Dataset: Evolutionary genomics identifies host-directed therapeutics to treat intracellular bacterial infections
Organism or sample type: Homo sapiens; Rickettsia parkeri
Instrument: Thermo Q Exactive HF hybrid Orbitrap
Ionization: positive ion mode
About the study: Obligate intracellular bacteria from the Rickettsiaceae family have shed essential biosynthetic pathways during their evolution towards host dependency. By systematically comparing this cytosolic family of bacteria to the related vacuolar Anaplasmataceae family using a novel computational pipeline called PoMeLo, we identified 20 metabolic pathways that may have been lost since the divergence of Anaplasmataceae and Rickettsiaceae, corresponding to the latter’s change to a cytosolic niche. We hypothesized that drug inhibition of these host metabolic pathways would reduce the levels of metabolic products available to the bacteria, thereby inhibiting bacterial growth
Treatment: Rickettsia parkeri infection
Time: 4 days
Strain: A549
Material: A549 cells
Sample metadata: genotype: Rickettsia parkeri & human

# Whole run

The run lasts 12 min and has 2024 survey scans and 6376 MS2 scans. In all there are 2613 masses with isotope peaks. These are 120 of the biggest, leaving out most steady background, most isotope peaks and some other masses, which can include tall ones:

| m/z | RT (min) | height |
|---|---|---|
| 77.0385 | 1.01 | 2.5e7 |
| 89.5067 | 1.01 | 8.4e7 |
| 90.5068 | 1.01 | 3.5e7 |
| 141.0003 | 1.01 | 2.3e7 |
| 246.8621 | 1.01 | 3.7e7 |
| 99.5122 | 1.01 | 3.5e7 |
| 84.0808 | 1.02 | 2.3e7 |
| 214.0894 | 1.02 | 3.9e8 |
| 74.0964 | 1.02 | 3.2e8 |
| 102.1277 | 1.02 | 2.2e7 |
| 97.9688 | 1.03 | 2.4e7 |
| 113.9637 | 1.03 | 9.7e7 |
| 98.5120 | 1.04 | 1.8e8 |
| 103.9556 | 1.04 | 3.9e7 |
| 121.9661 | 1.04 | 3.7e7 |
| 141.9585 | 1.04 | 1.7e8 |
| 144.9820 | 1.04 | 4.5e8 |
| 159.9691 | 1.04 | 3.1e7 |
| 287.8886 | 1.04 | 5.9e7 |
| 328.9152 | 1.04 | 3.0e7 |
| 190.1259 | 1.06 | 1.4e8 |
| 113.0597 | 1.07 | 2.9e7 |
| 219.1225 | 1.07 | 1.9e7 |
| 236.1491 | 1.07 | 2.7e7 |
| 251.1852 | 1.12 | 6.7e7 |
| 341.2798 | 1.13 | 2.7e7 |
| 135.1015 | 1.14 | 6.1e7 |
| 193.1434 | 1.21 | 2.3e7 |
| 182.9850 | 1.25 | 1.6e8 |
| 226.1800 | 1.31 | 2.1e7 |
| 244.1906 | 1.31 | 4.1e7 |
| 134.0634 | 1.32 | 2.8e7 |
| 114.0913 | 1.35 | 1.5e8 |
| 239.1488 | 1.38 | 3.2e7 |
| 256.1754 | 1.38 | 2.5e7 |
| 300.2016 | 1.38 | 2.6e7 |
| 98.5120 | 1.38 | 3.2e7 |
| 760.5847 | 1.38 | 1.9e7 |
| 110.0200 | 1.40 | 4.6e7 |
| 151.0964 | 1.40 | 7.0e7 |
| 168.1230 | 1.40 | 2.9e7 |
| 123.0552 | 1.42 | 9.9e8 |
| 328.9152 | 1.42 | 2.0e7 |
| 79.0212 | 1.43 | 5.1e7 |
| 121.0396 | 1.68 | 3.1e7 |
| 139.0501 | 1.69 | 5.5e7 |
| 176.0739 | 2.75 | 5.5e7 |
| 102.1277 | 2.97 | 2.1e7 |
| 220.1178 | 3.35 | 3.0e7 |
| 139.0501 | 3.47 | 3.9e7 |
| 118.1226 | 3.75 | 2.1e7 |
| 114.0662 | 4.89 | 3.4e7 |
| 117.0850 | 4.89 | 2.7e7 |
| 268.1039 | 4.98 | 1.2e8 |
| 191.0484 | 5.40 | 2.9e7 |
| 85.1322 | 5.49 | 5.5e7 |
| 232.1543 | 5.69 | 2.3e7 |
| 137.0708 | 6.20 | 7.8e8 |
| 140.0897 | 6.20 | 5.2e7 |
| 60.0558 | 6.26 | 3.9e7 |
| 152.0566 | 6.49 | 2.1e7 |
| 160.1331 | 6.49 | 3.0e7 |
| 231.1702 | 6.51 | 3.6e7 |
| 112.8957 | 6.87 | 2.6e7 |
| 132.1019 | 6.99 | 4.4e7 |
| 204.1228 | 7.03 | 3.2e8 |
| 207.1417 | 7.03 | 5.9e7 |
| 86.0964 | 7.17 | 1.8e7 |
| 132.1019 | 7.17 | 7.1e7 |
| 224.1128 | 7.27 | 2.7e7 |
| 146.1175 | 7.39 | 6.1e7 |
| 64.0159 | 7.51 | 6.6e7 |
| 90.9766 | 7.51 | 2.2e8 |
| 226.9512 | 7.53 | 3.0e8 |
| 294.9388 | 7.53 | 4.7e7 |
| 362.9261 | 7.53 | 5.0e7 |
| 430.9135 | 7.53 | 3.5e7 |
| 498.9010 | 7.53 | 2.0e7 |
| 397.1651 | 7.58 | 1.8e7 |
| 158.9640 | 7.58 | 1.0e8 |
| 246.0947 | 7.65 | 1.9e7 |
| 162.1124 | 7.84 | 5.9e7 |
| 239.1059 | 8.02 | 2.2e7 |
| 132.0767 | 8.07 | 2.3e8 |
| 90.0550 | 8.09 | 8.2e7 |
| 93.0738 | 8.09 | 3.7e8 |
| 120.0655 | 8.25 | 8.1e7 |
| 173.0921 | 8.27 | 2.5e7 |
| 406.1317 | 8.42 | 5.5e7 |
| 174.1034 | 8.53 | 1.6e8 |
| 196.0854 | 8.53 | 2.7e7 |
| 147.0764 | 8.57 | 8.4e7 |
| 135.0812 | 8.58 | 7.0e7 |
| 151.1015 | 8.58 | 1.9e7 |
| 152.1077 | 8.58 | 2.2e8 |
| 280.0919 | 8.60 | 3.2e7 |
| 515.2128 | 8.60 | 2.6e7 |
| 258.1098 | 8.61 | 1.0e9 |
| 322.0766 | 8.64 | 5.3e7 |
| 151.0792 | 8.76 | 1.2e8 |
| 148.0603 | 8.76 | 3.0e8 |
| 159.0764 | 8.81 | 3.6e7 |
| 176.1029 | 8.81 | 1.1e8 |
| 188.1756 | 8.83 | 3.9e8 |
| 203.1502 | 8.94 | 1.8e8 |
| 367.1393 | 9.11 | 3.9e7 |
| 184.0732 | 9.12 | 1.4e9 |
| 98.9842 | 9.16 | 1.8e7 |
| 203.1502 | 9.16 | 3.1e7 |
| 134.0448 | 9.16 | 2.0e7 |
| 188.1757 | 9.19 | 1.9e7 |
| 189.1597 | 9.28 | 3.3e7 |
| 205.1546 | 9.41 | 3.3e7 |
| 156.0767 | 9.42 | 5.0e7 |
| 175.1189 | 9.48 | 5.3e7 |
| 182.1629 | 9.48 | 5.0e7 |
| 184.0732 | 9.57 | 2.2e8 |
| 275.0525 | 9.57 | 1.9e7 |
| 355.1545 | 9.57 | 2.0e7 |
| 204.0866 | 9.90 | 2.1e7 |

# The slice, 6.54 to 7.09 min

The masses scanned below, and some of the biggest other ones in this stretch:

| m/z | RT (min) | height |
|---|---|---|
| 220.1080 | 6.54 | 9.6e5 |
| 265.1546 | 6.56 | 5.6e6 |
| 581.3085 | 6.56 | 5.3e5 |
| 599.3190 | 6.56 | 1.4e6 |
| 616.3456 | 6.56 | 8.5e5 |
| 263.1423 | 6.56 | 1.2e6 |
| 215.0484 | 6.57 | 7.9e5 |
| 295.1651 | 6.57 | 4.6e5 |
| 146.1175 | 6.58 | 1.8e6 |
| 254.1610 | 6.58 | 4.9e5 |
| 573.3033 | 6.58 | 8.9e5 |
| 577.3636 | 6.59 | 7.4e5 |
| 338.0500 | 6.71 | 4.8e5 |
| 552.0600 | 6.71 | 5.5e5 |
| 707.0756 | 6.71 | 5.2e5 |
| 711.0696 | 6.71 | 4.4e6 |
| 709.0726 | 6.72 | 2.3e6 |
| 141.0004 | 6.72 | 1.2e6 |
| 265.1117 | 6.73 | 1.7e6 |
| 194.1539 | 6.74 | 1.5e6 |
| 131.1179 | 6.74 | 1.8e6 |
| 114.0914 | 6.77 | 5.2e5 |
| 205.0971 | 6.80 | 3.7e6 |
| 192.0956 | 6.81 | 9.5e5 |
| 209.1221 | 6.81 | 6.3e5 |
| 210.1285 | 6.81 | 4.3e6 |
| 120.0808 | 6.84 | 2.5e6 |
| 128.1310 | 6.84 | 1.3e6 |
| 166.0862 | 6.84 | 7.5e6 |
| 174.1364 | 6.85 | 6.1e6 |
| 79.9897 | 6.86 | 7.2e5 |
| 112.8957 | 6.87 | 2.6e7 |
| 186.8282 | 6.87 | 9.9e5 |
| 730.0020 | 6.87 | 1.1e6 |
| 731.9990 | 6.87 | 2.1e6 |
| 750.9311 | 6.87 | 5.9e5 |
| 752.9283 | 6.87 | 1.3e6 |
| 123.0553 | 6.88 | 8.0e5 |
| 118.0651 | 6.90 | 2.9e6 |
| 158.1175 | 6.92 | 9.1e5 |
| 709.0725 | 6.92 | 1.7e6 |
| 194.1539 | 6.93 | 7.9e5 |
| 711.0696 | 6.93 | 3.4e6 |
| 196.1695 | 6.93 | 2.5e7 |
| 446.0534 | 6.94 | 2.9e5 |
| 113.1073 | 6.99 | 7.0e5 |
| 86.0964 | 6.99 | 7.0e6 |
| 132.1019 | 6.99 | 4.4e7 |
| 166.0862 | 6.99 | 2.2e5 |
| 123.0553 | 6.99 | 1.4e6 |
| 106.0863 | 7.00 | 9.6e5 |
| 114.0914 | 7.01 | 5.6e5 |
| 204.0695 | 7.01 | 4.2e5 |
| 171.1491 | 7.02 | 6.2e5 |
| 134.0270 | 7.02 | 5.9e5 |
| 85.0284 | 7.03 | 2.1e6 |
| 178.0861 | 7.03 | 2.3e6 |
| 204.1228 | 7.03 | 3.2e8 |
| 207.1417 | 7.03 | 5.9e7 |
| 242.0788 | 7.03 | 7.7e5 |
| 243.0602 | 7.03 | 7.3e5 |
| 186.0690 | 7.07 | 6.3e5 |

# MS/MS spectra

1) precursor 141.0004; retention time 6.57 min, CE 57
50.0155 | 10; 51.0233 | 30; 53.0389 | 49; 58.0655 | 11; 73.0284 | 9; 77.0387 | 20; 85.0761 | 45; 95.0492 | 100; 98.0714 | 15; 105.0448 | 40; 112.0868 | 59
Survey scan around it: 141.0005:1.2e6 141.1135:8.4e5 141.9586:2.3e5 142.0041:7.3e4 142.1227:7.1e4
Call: Assigned ions: 77.0387 C6H5+, 53.0389 C4H5+, 51.0233 C4H3+. Composition C6H5O2S+; not identified further. May be an in-source fragment. Some main peaks are unassigned, so the spectrum may be mixed.

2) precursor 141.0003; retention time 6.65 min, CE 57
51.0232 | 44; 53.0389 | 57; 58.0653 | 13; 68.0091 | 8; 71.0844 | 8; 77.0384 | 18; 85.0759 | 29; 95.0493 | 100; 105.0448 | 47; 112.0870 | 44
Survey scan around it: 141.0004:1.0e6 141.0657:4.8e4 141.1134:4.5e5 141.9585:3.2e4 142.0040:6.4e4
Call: Fragments: 53.0389 C4H5+, 51.0232 C4H3+. Composition C6H5O2S+; not identified further. Some main peaks are unassigned, so the spectrum may be mixed.

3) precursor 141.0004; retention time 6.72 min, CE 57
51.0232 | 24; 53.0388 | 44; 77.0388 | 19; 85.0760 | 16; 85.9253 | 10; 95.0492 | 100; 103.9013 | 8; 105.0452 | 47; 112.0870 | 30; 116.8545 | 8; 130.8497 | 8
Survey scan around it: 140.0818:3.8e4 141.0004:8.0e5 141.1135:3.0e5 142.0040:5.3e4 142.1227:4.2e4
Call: Assigned product ions: 53.0388 C4H5+, 51.0232 C4H3+. Composition C6H5O2S+; not identified further. Some main peaks are unassigned, so the spectrum may be mixed.

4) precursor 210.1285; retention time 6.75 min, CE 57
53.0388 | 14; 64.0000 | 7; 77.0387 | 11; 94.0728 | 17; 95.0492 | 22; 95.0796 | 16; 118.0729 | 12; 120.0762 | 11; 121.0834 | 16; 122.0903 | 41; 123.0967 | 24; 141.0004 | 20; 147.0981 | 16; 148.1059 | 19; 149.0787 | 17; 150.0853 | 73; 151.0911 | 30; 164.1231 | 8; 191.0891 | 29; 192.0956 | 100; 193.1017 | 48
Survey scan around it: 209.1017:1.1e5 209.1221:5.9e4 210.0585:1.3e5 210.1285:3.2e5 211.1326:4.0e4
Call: Fragments with one fitting formula: 77.0387 C6H5+, 53.0388 C4H5+.

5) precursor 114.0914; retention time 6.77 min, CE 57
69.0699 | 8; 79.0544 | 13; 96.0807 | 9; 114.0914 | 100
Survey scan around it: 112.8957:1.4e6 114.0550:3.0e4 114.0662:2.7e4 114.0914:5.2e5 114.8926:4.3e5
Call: Precursor loses H2O to 96.0807, H2O + NH3 to 79.0544, CH3NO to 69.0699. C6H12NO+; most likely C6H11NO as [M+H]+. No structure assigned. (p = 0.88).
Candidates for C6H11NO [M+H]+, with the chance of each: Caprolactam, OC1=NCCCCC1: 0.35 | other: 0.65

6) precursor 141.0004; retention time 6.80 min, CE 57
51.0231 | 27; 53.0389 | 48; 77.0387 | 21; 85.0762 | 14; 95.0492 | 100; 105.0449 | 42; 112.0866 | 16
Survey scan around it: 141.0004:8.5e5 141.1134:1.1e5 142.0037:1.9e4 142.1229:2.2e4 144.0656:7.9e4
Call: Composition C6H5O2S+; not identified further. Some main peaks are unassigned, so the spectrum may be mixed.

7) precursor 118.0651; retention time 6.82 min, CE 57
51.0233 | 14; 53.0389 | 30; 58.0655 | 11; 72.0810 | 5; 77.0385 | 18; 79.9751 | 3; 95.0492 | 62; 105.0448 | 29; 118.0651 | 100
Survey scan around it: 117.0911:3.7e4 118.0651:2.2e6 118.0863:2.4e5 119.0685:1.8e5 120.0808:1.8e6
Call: Fragment formulas: 77.0385 C6H5+, 53.0389 C4H5+, 51.0233 C4H3+. Composition C8H8N+; not identified further. May be an in-source fragment.

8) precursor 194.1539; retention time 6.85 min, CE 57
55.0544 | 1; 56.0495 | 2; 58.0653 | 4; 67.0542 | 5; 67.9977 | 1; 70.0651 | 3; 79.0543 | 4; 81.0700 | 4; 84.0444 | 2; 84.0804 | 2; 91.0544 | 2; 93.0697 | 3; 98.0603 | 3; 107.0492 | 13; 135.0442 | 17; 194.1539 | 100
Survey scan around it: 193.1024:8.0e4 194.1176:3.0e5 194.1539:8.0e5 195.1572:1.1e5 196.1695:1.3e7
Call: Fragments: 107.0492 C7H7O+, 81.0700 C6H9+, 79.0543 C6H7+, 67.0542 C5H7+. C12H20NO+; most likely C12H19NO as [M+H]+. No structure assigned. (p = 0.73).
Candidates for C12H19NO [M+H]+, with the chance of each: 1-azatricyclo[7.3.1.05,13]tridecan-2-one, O=C1CCC2CCCC3CCCN1C32: 0.17 | other: 0.83

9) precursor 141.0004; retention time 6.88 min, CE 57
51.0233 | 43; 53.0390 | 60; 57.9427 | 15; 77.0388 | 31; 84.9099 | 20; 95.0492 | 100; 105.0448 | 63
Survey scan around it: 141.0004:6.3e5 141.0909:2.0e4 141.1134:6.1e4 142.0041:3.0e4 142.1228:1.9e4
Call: Fragment formulas: 53.0390 C4H5+, 51.0233 C4H3+. Composition C6H5O2S+; not identified further. Some main peaks are unassigned, so the spectrum may be mixed.

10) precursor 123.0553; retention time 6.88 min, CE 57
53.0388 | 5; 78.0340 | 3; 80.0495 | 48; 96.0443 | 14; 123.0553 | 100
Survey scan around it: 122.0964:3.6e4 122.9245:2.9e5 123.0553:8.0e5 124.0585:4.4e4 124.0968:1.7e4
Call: Precursor loses HCN to 96.0443, HNCO to 80.0495. [M+H]+ of C6H6N2O, probably Nicotinamide, NC(=O)c1cccnc1. (p = 0.89).
Candidates for C6H6N2O [M+H]+, with the chance of each: Nicotinamide, NC(=O)c1cccnc1: 0.89 | other: 0.11

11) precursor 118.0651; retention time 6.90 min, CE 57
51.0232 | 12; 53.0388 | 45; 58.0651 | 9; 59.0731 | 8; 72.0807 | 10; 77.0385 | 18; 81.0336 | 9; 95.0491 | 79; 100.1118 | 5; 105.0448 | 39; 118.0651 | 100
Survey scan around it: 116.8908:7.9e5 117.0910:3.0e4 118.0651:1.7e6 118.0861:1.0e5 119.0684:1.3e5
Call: Composition C8H8N+; not identified further.

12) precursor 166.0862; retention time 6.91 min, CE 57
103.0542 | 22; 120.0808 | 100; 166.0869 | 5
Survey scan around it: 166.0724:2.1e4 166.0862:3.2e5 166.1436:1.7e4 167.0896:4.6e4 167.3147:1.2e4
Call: Precursor loses CH2O2 to 120.0808. C9H12NO2+; most likely C9H11NO2 as [M+H]+. No structure assigned. This scan alone may not settle the call. (p = 0.91).
Candidates for C9H11NO2 [M+H]+, with the chance of each: Phenylalanine, NC(Cc1ccccc1)C(=O)O: 0.29 | Atrolactamide, CC(O)(C(N)=O)c1ccccc1: 0.04 | other: 0.67

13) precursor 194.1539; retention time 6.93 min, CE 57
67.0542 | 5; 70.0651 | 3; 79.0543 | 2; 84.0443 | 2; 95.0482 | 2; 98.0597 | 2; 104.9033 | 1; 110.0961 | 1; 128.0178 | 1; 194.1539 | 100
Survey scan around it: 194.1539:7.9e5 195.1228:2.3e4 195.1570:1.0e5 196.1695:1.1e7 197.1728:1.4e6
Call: Fragment formulas: 84.0443 C4H6NO+, 79.0543 C6H7+, 70.0651 C4H8N+, 67.0542 C5H7+. Composition C12H20NO+; not identified further. (p = 0.98).
Candidates for C12H19NO [M+H]+, with the chance of each: 1-azatricyclo[7.3.1.05,13]tridecan-2-one, O=C1CCC2CCCC3CCCN1C32: 0.24 | C=CCC1CCCC(=O)N2CCCC12: 0.11 | 1,8,8-trimethyl-4-(methylamino)bicyclo[3.2.1]oct-3-en-2-one, CNC1=CC(=O)C2(C)CCC1C2(C)C: 0.08 | other: 0.57

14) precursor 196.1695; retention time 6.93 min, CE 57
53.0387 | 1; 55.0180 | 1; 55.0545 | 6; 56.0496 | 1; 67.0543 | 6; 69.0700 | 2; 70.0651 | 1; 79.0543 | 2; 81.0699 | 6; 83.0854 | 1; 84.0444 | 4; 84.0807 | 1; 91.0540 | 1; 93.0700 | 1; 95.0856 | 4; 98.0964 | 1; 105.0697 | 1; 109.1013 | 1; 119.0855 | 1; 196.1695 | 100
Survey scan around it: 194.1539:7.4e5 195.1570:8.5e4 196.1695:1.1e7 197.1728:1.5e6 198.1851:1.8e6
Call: C12H22NO+; most likely C12H21NO as [M+H]+. No structure assigned. (p = 0.75).
Candidates for C12H21NO [M+H]+, with the chance of each: 5-[(E)-oct-1-enyl]pyrrolidin-2-one, CCCCCCC=CC1CCC(=O)N1: 0.17 | other: 0.83

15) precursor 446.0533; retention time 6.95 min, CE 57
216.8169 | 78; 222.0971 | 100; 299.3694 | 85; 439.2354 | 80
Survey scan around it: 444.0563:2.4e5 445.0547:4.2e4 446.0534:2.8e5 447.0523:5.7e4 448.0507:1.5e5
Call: Tentative composition C20H21BrN3O2S+. This scan alone may not settle the call. Some main peaks are unassigned, so the spectrum may be mixed.

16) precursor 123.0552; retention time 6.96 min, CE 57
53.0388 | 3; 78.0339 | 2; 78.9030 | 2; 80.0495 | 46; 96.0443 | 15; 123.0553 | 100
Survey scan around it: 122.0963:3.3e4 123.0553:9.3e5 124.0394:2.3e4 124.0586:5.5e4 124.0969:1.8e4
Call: Precursor loses HCN to 96.0443, HNCO to 80.0495. [M+H]+ of C6H6N2O, probably Nicotinamide, NC(=O)c1cccnc1. (p = 0.88). Likely class: Pyridines and derivatives.
Candidates for C6H6N2O [M+H]+, with the chance of each: Nicotinamide, NC(=O)c1cccnc1: 0.88 | other: 0.12

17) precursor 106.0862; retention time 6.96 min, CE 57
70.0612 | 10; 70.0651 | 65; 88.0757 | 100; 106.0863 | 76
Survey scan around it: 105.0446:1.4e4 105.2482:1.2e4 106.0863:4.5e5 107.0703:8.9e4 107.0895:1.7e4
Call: Precursor loses H2O to 88.0757, 2 H2O to 70.0651. Assigned ions: 88.0757 C4H10NO+, 70.0651 C4H8N+. [M+H]+ of C4H11NO2; best candidate, uncertain: Diethanolamine, OCCNCCO. (p = 0.68).
Candidates for C4H11NO2 [M+H]+, with the chance of each: Diethanolamine, OCCNCCO: 0.68 | other: 0.32

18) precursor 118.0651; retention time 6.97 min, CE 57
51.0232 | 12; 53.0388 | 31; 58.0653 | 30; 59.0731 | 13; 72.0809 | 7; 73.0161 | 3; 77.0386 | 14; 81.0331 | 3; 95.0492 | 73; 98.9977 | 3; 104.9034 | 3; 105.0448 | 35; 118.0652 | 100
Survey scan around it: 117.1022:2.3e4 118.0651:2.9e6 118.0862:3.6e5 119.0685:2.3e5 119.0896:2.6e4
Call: Tentative composition C8H8N+.

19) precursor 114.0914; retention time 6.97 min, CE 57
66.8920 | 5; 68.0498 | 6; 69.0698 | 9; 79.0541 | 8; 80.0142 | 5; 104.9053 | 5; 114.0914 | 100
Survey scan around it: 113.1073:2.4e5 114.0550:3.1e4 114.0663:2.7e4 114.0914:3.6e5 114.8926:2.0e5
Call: Precursor loses H2O + NH3 to 79.0541, CH3NO to 69.0698, C2H6O to 68.0498. Composition C6H12NO+; not identified further. (p = 1.00)

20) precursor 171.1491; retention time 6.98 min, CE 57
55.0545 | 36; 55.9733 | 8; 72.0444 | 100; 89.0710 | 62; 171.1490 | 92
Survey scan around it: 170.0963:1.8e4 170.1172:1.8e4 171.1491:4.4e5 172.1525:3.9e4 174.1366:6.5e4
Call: C9H19N2O+; most likely C9H18N2O as [M+H]+. No structure assigned. (p = 0.99).
Candidates for C9H18N2O [M+H]+, with the chance of each: 3-Cyclohexyl-1,1-dimethylurea, CN(C)C(=O)NC1CCCCC1: 0.29 | N,N,4,4,6-pentamethyl-5,6-dihydro-1,3-oxazin-2-amine, CC1CC(C)(C)N=C(N(C)C)O1: 0.04 | other: 0.67

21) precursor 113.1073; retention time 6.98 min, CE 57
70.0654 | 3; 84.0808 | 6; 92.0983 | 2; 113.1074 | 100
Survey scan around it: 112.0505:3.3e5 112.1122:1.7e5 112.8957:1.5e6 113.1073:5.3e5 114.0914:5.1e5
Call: Fragment formulas: 84.0808 C5H10N+, 70.0654 C4H8N+. C6H13N2+; most likely C6H12N2 as [M+H]+. No structure assigned. (p = 0.84) The spectrum may be mixed.
Candidates for C6H12N2 [M+H]+, with the chance of each: 1,4-Diazabicyclo[2.2.2]octane, C1CN2CCN1CC2: 0.27 | other: 0.73

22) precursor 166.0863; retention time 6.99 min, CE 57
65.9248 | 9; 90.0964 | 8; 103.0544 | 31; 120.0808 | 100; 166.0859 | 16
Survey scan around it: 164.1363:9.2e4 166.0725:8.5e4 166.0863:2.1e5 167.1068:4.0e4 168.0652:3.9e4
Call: C9H12NO2+; most likely C9H11NO2 as [M+H]+. No structure assigned. (p = 0.98).
Candidates for C9H11NO2 [M+H]+, with the chance of each: Phenylalanine, NC(Cc1ccccc1)C(=O)O: 0.32 | Atrolactamide, CC(O)(C(N)=O)c1ccccc1: 0.05 | other: 0.63

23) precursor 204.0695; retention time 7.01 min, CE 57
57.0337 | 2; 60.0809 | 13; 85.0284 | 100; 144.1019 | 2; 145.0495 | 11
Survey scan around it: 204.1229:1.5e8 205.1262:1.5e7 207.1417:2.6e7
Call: Fragments with one fitting formula: 85.0284 C4H5O2+, 60.0809 C3H10N+. The spectrum may be mixed.

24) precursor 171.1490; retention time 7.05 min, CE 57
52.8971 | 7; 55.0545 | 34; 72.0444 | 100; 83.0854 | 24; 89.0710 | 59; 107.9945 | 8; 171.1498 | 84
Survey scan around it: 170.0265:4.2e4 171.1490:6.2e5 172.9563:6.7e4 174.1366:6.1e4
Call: C9H19N2O+; most likely C9H18N2O as [M+H]+. No structure assigned. (p = 0.89).
Candidates for C9H18N2O [M+H]+, with the chance of each: 3-Cyclohexyl-1,1-dimethylurea, CN(C)C(=O)NC1CCCCC1: 0.28 | other: 0.72

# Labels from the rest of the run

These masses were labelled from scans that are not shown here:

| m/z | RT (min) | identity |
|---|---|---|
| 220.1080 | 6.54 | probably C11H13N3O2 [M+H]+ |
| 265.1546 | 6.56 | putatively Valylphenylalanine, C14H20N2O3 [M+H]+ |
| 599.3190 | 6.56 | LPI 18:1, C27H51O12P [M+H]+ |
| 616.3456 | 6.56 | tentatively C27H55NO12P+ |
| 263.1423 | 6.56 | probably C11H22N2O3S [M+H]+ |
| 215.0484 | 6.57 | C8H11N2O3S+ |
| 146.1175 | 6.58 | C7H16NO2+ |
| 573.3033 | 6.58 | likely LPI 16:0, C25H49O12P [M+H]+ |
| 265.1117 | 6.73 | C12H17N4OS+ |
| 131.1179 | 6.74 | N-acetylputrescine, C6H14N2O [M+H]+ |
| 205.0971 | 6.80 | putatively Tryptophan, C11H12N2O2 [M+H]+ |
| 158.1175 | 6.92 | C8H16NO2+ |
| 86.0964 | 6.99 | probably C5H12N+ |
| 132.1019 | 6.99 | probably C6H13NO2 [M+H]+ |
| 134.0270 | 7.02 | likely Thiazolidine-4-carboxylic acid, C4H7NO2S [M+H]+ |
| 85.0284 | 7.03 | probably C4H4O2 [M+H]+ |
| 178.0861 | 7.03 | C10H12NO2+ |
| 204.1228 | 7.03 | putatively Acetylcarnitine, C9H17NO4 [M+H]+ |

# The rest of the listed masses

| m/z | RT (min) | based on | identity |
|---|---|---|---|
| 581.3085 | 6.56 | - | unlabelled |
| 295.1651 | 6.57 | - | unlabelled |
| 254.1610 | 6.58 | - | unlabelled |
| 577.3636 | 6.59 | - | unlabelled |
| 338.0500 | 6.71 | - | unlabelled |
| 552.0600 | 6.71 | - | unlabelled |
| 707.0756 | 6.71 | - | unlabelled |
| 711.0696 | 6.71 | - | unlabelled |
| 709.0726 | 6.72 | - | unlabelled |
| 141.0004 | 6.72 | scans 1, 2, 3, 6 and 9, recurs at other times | probably C6H5O2S+ (the spectrum may be mixed) (perhaps background, or a peak's tail) |
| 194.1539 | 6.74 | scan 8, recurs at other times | probably C12H19NO [M+H]+ (perhaps background, or a peak's tail) |
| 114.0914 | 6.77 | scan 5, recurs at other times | probably C6H11NO [M+H]+ (perhaps background, or a peak's tail) |
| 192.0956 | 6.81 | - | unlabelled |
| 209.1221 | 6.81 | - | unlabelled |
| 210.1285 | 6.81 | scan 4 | unlabelled |
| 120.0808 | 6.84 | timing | probably an in-source fragment of the molecule that gives 166.0862 (C9H11NO2) |
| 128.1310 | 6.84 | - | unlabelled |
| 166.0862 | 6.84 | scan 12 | probably C9H11NO2 [M+H]+ |
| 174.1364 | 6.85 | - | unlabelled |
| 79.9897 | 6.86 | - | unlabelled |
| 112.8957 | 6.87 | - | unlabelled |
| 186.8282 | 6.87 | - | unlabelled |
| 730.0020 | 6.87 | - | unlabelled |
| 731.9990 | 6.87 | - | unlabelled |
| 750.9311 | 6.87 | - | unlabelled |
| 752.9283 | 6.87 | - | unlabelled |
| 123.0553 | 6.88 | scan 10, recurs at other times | likely Nicotinamide, C6H6N2O [M+H]+ (perhaps background, or a peak's tail) |
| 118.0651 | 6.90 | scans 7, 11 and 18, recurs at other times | probably C8H8N+ (perhaps background, or a peak's tail) |
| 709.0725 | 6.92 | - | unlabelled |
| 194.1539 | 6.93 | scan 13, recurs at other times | C12H20NO+ (perhaps background, or a peak's tail) |
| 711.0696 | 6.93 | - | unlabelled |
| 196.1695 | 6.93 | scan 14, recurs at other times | probably C12H21NO [M+H]+ (perhaps background, or a peak's tail) |
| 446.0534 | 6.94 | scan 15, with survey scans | probably an isotope peak of 444.0563, and not the ion that its scan alone suggests |
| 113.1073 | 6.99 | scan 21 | probably C6H12N2 [M+H]+ (the spectrum may be mixed) |
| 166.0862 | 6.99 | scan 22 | probably C9H11NO2 [M+H]+ |
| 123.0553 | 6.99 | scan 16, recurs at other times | likely Nicotinamide, C6H6N2O [M+H]+ (perhaps background, or a peak's tail) |
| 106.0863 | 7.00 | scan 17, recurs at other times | tentatively Diethanolamine, C4H11NO2 [M+H]+, usually a lab contaminant (perhaps background, or a peak's tail) |
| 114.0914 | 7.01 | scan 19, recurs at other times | C6H12NO+ (perhaps background, or a peak's tail) |
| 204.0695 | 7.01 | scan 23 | unlabelled |
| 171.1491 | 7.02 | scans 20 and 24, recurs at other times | probably C9H18N2O [M+H]+ (perhaps background, or a peak's tail) |
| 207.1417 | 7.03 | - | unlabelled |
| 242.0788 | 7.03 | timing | probably [M+K]+ of the molecule that gives 204.1228 (putatively Acetylcarnitine) |
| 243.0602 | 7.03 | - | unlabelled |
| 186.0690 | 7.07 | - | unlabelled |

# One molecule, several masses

- At 6.84 min, 2 masses probably come from one molecule, C9H11NO2: 166.0862 [M+H]+ and 120.0808 fragment.
- At 7.03 min, 2 masses probably come from one molecule, putatively Acetylcarnitine (C9H17NO4): 204.1228 [M+H]+ and 242.0788 [M+K]+.